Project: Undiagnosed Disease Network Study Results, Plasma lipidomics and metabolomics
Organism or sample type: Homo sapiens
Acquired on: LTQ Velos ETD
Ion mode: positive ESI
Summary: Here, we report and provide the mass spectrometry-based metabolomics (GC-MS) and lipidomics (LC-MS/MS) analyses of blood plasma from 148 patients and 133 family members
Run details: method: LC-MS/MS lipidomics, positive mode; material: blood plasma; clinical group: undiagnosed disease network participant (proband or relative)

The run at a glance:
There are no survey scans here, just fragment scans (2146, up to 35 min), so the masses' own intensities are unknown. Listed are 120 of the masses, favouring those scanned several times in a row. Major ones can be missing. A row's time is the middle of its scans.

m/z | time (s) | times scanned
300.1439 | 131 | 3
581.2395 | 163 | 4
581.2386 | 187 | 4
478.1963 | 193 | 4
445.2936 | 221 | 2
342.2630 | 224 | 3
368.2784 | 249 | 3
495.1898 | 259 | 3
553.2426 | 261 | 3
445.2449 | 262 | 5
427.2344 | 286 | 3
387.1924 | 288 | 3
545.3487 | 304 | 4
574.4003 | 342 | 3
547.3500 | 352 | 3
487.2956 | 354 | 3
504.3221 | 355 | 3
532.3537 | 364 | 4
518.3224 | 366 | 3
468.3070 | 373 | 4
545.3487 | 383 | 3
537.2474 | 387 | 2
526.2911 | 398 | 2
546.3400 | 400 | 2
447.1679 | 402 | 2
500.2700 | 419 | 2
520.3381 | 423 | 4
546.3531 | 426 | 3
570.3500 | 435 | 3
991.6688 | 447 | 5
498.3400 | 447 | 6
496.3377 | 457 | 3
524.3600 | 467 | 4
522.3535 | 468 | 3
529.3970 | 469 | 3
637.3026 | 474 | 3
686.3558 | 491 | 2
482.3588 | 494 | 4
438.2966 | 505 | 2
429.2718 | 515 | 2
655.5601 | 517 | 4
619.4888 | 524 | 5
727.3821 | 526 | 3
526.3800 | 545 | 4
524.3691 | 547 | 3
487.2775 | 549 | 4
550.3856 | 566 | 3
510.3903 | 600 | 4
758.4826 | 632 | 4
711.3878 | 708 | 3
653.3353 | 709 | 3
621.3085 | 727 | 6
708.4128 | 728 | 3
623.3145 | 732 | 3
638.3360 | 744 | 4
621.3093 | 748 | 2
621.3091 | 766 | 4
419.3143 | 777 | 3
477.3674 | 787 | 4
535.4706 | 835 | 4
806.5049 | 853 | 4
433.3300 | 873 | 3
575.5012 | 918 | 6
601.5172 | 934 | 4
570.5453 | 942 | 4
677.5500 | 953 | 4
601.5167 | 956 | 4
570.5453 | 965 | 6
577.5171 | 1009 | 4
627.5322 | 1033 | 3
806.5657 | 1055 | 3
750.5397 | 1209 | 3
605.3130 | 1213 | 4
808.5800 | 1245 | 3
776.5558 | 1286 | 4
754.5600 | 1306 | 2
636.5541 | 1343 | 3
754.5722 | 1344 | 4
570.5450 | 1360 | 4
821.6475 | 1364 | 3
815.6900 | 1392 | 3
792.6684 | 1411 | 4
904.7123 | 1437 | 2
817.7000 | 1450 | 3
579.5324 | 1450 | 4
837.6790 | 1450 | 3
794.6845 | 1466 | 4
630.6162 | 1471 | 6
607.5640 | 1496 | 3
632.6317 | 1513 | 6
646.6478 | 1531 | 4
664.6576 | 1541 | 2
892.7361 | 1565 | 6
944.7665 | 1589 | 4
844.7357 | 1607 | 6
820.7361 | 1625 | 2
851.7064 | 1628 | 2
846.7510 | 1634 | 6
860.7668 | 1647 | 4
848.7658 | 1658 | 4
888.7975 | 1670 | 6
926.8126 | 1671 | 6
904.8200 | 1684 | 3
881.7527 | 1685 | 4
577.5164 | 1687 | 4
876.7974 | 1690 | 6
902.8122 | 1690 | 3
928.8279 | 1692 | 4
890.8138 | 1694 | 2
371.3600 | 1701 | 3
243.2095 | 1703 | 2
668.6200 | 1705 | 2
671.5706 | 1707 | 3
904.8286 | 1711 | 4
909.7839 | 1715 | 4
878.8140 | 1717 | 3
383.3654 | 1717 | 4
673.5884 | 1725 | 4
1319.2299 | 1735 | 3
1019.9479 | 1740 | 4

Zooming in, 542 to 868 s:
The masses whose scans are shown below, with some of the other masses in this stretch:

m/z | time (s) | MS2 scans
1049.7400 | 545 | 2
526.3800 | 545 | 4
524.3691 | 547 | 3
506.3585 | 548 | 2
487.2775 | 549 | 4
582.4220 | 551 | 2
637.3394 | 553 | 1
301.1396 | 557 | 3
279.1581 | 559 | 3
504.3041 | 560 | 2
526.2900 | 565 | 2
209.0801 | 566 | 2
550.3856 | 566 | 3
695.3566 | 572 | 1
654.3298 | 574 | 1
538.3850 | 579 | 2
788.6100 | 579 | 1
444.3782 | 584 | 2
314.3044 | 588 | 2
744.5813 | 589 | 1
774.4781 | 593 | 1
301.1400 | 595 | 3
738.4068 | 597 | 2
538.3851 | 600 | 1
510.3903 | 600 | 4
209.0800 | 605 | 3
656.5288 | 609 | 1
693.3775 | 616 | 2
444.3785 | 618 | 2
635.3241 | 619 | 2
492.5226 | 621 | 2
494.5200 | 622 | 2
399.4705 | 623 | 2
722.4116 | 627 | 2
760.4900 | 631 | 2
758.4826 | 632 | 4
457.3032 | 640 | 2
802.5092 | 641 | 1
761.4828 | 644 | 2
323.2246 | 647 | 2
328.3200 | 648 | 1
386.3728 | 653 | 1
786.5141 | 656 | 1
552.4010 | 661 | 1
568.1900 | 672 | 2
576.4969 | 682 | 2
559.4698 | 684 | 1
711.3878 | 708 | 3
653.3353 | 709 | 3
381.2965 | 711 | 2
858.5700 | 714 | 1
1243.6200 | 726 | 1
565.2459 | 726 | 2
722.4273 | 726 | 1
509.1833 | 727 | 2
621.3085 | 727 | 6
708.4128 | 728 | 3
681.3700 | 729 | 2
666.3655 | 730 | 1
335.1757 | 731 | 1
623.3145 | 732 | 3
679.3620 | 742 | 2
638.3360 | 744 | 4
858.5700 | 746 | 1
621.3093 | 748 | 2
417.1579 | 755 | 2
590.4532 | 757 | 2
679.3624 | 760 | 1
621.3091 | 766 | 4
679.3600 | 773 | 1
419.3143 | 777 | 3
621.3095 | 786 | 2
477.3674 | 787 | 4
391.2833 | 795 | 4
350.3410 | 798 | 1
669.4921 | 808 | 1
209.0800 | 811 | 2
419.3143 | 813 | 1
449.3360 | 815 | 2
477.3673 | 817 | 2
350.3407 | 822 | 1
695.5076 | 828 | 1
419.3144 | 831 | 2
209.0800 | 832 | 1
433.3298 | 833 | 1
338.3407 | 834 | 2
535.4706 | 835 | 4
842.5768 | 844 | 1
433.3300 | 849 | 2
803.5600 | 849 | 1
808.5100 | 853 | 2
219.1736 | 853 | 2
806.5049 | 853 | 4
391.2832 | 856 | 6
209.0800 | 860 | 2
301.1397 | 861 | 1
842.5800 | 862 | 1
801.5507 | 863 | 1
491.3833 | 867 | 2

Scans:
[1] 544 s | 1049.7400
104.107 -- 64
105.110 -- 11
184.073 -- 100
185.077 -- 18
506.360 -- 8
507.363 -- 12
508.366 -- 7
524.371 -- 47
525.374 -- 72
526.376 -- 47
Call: Tentative composition C52H109N2O14P2+. What was isolated is the M+2 isotope of that ion.

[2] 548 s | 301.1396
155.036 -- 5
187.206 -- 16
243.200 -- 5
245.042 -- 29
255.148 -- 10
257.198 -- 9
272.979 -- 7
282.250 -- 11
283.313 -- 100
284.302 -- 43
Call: Tentative composition C16H22NaO4+. This scan alone may not settle the call.

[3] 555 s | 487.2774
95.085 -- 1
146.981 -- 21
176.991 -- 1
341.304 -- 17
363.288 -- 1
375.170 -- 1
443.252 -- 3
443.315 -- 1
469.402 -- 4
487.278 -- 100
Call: Ion C23H45NaO7P+, likely [M+Na]+ of C23H45O7P; structure open. Confidence 0.90. Likely class: Glycerophospholipids.
Ranked candidates for C23H45O7P [M+Na]+:
- 19% CCCCCCCCCCCCCCCCCC(=O)OCC(O)COP1(=O)OCCO1 (in silico)
- 81% not listed
Peaks:
- 146.981 = C2H5NaO4P+
- 341.304 = C21H41O3+
- 443.252 = C21H41NaO6P+
- 487.278 = C23H45NaO7P+ (precursor)

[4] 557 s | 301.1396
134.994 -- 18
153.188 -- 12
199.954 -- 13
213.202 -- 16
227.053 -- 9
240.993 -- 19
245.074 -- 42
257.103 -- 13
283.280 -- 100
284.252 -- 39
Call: Tentative composition C16H22NaO4+. This scan alone may not settle the call.

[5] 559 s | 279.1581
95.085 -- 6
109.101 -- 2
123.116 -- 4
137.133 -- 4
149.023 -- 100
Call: Tentatively Dibutyl phthalate, CCCCOC(=O)c1ccccc1C(=O)OCCCC or a related isomer (C16H22O4, [M+H]+). Confidence 0.52. Likely class: Benzene and substituted derivatives.
Peaks:
- 95.085 = C7H11+
- 149.023 = C8H5O3+

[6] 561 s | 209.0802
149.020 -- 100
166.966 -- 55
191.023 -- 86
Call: Tentative composition C11H13O4+. This scan alone may not settle the call. Some main peaks are unassigned, so the spectrum may be mixed.

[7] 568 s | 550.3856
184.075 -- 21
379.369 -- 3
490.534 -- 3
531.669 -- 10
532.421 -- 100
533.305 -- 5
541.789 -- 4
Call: Tentative composition C28H57NO7P+. Some main peaks are unassigned, so the spectrum may be mixed.

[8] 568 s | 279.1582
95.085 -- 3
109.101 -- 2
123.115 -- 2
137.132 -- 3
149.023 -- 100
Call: Tentatively Dibutyl phthalate, CCCCOC(=O)c1ccccc1C(=O)OCCCC or a related isomer (C16H22O4, [M+H]+). Confidence 0.52. Likely class: Benzene and substituted derivatives.
Peaks:
- 149.023 = C8H5O3+

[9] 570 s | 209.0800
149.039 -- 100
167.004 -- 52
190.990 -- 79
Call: Reads as siloxane background ion. Confidence 0.95.

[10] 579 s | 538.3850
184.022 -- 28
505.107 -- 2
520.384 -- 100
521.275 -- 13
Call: The ion is C27H57NO7P+. This scan alone may not settle the call. Some main peaks are unassigned, so the spectrum may be mixed.

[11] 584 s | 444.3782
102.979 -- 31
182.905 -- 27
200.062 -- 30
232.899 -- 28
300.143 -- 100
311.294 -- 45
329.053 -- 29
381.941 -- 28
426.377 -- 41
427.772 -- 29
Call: Tentative composition C24H50N3O4+. This scan alone may not settle the call.

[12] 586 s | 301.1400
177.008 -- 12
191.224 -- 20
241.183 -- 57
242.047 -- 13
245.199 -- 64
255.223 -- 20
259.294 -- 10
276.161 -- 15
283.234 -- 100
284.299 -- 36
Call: Tentative composition C16H22NaO4+. This scan alone may not settle the call.

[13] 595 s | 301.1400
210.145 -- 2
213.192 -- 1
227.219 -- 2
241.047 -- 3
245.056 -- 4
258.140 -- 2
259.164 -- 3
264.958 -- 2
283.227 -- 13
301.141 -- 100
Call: Tentative composition C16H22NaO4+. This scan alone may not settle the call.

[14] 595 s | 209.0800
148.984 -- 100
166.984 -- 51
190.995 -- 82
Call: Tentative composition C11H13O4+. Some main peaks are unassigned, so the spectrum may be mixed.

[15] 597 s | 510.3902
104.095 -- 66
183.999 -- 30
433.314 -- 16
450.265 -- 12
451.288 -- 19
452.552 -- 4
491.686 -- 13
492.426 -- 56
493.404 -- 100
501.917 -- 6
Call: Tentative composition C26H57NO6P+. This scan alone may not settle the call. Some main peaks are unassigned, so the spectrum may be mixed.

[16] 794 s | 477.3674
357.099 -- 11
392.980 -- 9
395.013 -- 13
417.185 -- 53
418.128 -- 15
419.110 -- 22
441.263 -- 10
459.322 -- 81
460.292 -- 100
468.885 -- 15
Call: Tentative composition C28H49N2O4+. This scan alone may not settle the call. Some main peaks are unassigned, so the spectrum may be mixed.

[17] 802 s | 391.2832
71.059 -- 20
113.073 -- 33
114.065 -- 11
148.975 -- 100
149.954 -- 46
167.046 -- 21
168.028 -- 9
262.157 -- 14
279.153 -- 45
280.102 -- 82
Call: Tentative composition C24H39O4+. This scan alone may not settle the call. Some main peaks are unassigned, so the spectrum may be mixed.

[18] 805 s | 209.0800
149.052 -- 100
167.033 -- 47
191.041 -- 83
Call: Tentative composition C11H13O4+. This scan alone may not settle the call. Some main peaks are unassigned, so the spectrum may be mixed.

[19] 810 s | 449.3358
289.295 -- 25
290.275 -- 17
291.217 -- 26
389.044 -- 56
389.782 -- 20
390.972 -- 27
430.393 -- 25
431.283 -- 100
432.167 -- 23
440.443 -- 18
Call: Tentative composition C26H45N2O4+. This scan alone may not settle the call. Some main peaks are unassigned, so the spectrum may be mixed.

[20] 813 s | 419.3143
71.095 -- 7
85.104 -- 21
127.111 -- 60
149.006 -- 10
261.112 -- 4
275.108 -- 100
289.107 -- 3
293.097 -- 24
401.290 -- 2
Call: The ion is C26H43O4+. This scan alone may not settle the call. Some main peaks are unassigned, so the spectrum may be mixed.

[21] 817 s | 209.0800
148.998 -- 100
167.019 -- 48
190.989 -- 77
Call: Tentative composition C11H13O4+. This scan alone may not settle the call. Some main peaks are unassigned, so the spectrum may be mixed.

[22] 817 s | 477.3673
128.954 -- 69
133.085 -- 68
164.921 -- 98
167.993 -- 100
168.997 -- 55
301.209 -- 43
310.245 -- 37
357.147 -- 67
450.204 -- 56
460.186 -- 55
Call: Tentative composition C28H49N2O4+. This scan alone may not settle the call.

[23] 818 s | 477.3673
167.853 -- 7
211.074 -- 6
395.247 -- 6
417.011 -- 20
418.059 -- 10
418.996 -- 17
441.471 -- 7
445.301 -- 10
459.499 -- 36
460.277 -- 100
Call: Tentative composition C28H49N2O4+. This scan alone may not settle the call. Some main peaks are unassigned, so the spectrum may be mixed.

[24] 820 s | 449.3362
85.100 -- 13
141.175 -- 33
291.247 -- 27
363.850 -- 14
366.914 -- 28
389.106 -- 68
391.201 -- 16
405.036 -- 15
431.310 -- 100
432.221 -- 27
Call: Tentative composition C26H45N2O4+. This scan alone may not settle the call. Some main peaks are unassigned, so the spectrum may be mixed.

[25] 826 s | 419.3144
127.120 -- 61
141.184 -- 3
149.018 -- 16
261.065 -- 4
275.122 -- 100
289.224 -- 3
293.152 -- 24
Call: The ion is C26H43O4+. This scan alone may not settle the call. Some main peaks are unassigned, so the spectrum may be mixed.

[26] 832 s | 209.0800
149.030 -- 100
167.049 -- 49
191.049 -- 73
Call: Tentative composition C11H13O4+. Some main peaks are unassigned, so the spectrum may be mixed.

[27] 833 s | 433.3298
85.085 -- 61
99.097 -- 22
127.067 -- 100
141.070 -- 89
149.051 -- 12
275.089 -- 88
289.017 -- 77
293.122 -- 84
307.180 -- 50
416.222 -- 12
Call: Tentative composition C27H45O4+. This scan alone may not settle the call. Some main peaks are unassigned, so the spectrum may be mixed.

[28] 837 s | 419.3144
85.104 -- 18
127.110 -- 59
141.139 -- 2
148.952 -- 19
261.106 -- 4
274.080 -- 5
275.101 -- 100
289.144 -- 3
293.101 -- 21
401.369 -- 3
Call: The ion is C26H43O4+. This scan alone may not settle the call. Some main peaks are unassigned, so the spectrum may be mixed.

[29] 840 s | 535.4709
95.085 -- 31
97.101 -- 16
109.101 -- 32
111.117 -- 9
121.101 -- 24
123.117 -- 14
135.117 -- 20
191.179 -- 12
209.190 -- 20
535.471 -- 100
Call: Tentative composition C34H63O4+.
Peaks:
- 95.085 = C7H11+
- 97.101 = C7H13+
- 109.101 = C8H13+
- 111.117 = C8H15+
- 121.101 = C9H13+
- 123.117 = C9H15+
- 135.117 = C10H15+
- 191.179 = C14H23+
- 209.190 = C14H25O+
- 535.471 = C34H63O4+ (precursor)

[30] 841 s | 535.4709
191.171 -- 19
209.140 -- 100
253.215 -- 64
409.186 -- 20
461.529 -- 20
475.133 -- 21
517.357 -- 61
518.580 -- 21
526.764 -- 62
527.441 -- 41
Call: The ion is C34H63O4+. This scan alone may not settle the call.

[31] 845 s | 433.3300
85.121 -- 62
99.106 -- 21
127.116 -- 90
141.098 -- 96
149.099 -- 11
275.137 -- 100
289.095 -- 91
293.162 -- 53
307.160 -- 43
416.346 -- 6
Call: Tentative composition C27H45O4+. This scan alone may not settle the call. Some main peaks are unassigned, so the spectrum may be mixed.

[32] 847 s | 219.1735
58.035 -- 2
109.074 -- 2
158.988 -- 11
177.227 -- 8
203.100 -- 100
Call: Tentative composition C15H23O+. Some main peaks are unassigned, so the spectrum may be mixed.

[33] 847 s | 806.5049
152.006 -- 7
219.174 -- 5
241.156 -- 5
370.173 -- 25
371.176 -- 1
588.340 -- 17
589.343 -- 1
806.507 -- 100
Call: Tentatively CC(C)Cc1cc(Cn2c(=O)n(Cc3cc(CC(C)C)c(O)c(C(C)(C)C)c3)c(=O)n(Cc3cc(CC(C)C)c(O)c(C(C)(C)C)c3)c2=O)cc(C(C)(C)C)c1O or a related isomer (C48H69N3O6, [M+Na]+). Confidence 0.51. Likely class: Benzene and substituted derivatives.
Peaks:
- 152.006 = C3H3N3NaO3+
- 219.174 = C15H23O+
- 241.156 = C15H22NaO+
- 370.173 = C18H25N3NaO4+
- 806.507 = C48H69N3NaO6+ (precursor)

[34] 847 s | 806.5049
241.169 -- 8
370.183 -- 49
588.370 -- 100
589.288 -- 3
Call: Tentative composition C48H69N3NaO6+. This scan alone may not settle the call.

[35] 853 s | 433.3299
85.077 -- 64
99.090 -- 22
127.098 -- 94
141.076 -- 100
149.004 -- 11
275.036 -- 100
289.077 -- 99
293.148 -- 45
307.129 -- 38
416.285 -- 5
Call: Tentative composition C27H45O4+. This scan alone may not settle the call. Some main peaks are unassigned, so the spectrum may be mixed.

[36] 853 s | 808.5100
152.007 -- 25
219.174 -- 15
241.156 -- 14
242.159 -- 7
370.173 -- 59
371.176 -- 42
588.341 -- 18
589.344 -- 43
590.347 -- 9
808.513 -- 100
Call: Tentative composition C48H69N3NaO6+. What was isolated is the M+2 isotope of that ion. Confidence 0.54.

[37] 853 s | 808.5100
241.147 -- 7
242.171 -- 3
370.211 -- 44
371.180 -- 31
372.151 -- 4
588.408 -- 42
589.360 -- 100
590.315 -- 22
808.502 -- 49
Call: Tentative composition C48H69N3NaO6+. What was isolated is the M+2 isotope of that ion. Confidence 0.64.

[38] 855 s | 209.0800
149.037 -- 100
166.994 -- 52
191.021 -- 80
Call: Reads as siloxane background ion. This scan alone may not settle the call. Confidence 0.93.

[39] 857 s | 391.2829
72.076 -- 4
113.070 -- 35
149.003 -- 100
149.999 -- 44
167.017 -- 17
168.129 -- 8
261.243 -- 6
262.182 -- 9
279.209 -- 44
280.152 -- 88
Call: Tentative composition C24H39O4+. This scan alone may not settle the call. Some main peaks are unassigned, so the spectrum may be mixed.

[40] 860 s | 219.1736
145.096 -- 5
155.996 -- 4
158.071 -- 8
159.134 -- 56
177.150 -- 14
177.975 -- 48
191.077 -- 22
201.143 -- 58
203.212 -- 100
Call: Tentative composition C15H23O+. This scan alone may not settle the call. Some main peaks are unassigned, so the spectrum may be mixed.

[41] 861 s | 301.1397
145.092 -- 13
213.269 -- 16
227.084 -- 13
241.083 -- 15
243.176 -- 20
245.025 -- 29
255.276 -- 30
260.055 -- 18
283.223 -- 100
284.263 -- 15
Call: Tentative composition C16H22NaO4+. This scan alone may not settle the call.

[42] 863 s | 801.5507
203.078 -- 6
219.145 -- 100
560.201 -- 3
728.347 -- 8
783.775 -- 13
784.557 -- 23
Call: Tentatively Irganox 3114, CC(C)(C)c1cc(Cn2c(=O)n(Cc3cc(C(C)(C)C)c(O)c(C(C)(C)C)c3)c(=O)n(Cc3cc(C(C)(C)C)c(O)c(C(C)(C)C)c3)c2=O)cc(C(C)(C)C)c1O or a related isomer (C48H69N3O6, [M+NH4]+). This scan alone may not settle the call. Confidence 0.66.
Ranked candidates for C48H69N3O6 [M+NH4]+:
- 31% Irganox 3114, CC(C)(C)c1cc(Cn2c(=O)n(Cc3cc(C(C)(C)C)c(O)c(C(C)(C)C)c3)c(=O)n(Cc3cc(C(C)(C)C)c(O)c(C(C)(C)C)c3)c2=O)cc(C(C)(C)C)c1O
- 69% not listed
Peaks:
- 219.145 = C8H19N4O3+

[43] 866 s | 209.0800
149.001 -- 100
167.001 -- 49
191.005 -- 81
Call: Tentative composition C11H13O4+. Some main peaks are unassigned, so the spectrum may be mixed.

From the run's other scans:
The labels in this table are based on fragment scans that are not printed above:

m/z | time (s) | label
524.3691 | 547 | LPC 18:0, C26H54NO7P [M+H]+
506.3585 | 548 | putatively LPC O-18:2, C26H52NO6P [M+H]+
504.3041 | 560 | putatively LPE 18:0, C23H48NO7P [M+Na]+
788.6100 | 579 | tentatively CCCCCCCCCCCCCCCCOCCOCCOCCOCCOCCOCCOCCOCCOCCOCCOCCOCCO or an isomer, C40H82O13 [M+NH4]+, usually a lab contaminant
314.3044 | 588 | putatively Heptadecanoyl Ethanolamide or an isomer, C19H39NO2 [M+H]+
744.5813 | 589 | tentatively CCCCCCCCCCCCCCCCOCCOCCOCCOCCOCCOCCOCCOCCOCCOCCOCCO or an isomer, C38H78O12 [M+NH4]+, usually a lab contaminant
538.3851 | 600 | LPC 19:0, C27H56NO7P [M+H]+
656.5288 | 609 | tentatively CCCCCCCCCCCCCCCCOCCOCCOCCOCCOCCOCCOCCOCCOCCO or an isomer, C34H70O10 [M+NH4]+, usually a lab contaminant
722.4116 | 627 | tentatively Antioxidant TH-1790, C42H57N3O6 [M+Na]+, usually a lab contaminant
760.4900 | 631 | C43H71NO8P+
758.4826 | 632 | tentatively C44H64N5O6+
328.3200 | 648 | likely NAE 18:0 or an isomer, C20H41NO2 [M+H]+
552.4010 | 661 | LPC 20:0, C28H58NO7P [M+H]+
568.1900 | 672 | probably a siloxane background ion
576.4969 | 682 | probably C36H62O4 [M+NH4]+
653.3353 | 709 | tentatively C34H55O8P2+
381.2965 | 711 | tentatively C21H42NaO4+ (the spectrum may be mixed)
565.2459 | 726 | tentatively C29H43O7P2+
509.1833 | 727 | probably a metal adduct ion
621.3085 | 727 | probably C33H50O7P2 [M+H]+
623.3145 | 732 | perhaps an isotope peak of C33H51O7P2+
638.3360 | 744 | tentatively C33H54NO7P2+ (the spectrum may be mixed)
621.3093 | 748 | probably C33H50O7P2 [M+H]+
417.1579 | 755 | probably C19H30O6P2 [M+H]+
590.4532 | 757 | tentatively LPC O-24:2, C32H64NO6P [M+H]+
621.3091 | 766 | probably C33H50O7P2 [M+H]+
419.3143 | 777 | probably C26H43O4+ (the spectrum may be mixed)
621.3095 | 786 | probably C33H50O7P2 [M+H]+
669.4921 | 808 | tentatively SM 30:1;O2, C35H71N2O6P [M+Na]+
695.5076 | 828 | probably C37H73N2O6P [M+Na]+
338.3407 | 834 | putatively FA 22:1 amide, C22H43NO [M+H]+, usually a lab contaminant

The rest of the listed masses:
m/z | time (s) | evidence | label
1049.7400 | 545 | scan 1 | perhaps an isotope peak of C52H109N2O14P2+
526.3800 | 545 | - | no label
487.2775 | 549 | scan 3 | probably C23H45O7P [M+Na]+
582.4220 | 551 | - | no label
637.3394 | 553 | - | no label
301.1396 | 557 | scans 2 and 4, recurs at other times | tentatively C16H22NaO4+ (perhaps background, or a peak's tail)
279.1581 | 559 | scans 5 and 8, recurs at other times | tentatively Dibutyl phthalate or an isomer, C16H22O4 [M+H]+, usually a lab contaminant (perhaps background, or a peak's tail)
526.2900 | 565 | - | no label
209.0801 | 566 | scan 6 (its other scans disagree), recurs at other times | tentatively C11H13O4+ (the spectrum may be mixed) (perhaps background, or a peak's tail)
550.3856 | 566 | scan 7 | tentatively C28H57NO7P+ (the spectrum may be mixed)
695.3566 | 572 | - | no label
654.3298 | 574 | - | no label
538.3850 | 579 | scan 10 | probably C27H57NO7P+ (the spectrum may be mixed)
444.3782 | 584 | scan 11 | tentatively C24H50N3O4+
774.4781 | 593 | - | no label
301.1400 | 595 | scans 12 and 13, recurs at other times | tentatively C16H22NaO4+ (perhaps background, or a peak's tail)
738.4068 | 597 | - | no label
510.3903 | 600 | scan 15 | tentatively C26H57NO6P+ (the spectrum may be mixed)
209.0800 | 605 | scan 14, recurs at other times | tentatively C11H13O4+ (the spectrum may be mixed) (perhaps background, or a peak's tail)
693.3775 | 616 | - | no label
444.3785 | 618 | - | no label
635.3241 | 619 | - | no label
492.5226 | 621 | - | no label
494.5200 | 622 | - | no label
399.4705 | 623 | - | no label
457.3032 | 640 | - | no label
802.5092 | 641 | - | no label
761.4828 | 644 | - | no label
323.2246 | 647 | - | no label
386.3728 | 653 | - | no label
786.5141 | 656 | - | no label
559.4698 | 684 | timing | probably [M+H]+ of the molecule that gives 576.4969 (C36H62O4)
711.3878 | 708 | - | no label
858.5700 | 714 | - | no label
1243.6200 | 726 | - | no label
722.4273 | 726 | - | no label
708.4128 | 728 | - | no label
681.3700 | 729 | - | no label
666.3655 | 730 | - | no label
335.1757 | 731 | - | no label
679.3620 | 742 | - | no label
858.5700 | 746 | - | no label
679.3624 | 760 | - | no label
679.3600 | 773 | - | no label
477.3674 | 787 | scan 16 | tentatively C28H49N2O4+ (the spectrum may be mixed)
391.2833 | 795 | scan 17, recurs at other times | tentatively C24H39O4+ (the spectrum may be mixed) (perhaps background, or a peak's tail)
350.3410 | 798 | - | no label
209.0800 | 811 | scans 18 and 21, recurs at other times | tentatively C11H13O4+ (the spectrum may be mixed) (perhaps background, or a peak's tail)
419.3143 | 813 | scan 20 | probably C26H43O4+ (the spectrum may be mixed)
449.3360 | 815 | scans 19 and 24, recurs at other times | tentatively C26H45N2O4+ (the spectrum may be mixed) (perhaps background, or a peak's tail)
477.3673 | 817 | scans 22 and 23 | tentatively C28H49N2O4+
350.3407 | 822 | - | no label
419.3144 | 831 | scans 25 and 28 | probably C26H43O4+ (the spectrum may be mixed)
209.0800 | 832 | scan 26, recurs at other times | tentatively C11H13O4+ (the spectrum may be mixed) (perhaps background, or a peak's tail)
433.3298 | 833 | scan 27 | tentatively C27H45O4+ (the spectrum may be mixed)
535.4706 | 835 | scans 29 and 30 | tentatively C34H63O4+
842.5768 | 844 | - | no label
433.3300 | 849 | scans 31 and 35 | tentatively C27H45O4+ (the spectrum may be mixed)
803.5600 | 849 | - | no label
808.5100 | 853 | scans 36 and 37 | perhaps an isotope peak of C48H69N3NaO6+
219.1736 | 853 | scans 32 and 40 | tentatively C15H23O+ (the spectrum may be mixed)
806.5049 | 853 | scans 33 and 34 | tentatively CC(C)Cc1cc(Cn2c(=O)n(Cc3cc(CC(C)C)c(O)c(C(C)(C)C)c3)c(=O)n(Cc3cc(CC(C)C)c(O)c(C(C)(C)C)c3)c2=O)cc(C(C)(C)C)c1O or an isomer, C48H69N3O6 [M+Na]+, usually a lab contaminant
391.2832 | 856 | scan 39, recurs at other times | tentatively C24H39O4+ (the spectrum may be mixed) (perhaps background, or a peak's tail)
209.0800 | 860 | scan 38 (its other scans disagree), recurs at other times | probably a siloxane background ion (perhaps background, or a peak's tail)
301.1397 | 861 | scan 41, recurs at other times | tentatively C16H22NaO4+ (perhaps background, or a peak's tail)
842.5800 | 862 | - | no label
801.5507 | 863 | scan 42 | tentatively Irganox 3114 or an isomer, C48H69N3O6 [M+NH4]+, usually a lab contaminant
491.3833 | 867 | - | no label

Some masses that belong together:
- At 682 s, 2 masses probably come from one molecule, C36H62O4: 576.4969 [M+NH4]+ and 559.4698 [M+H]+.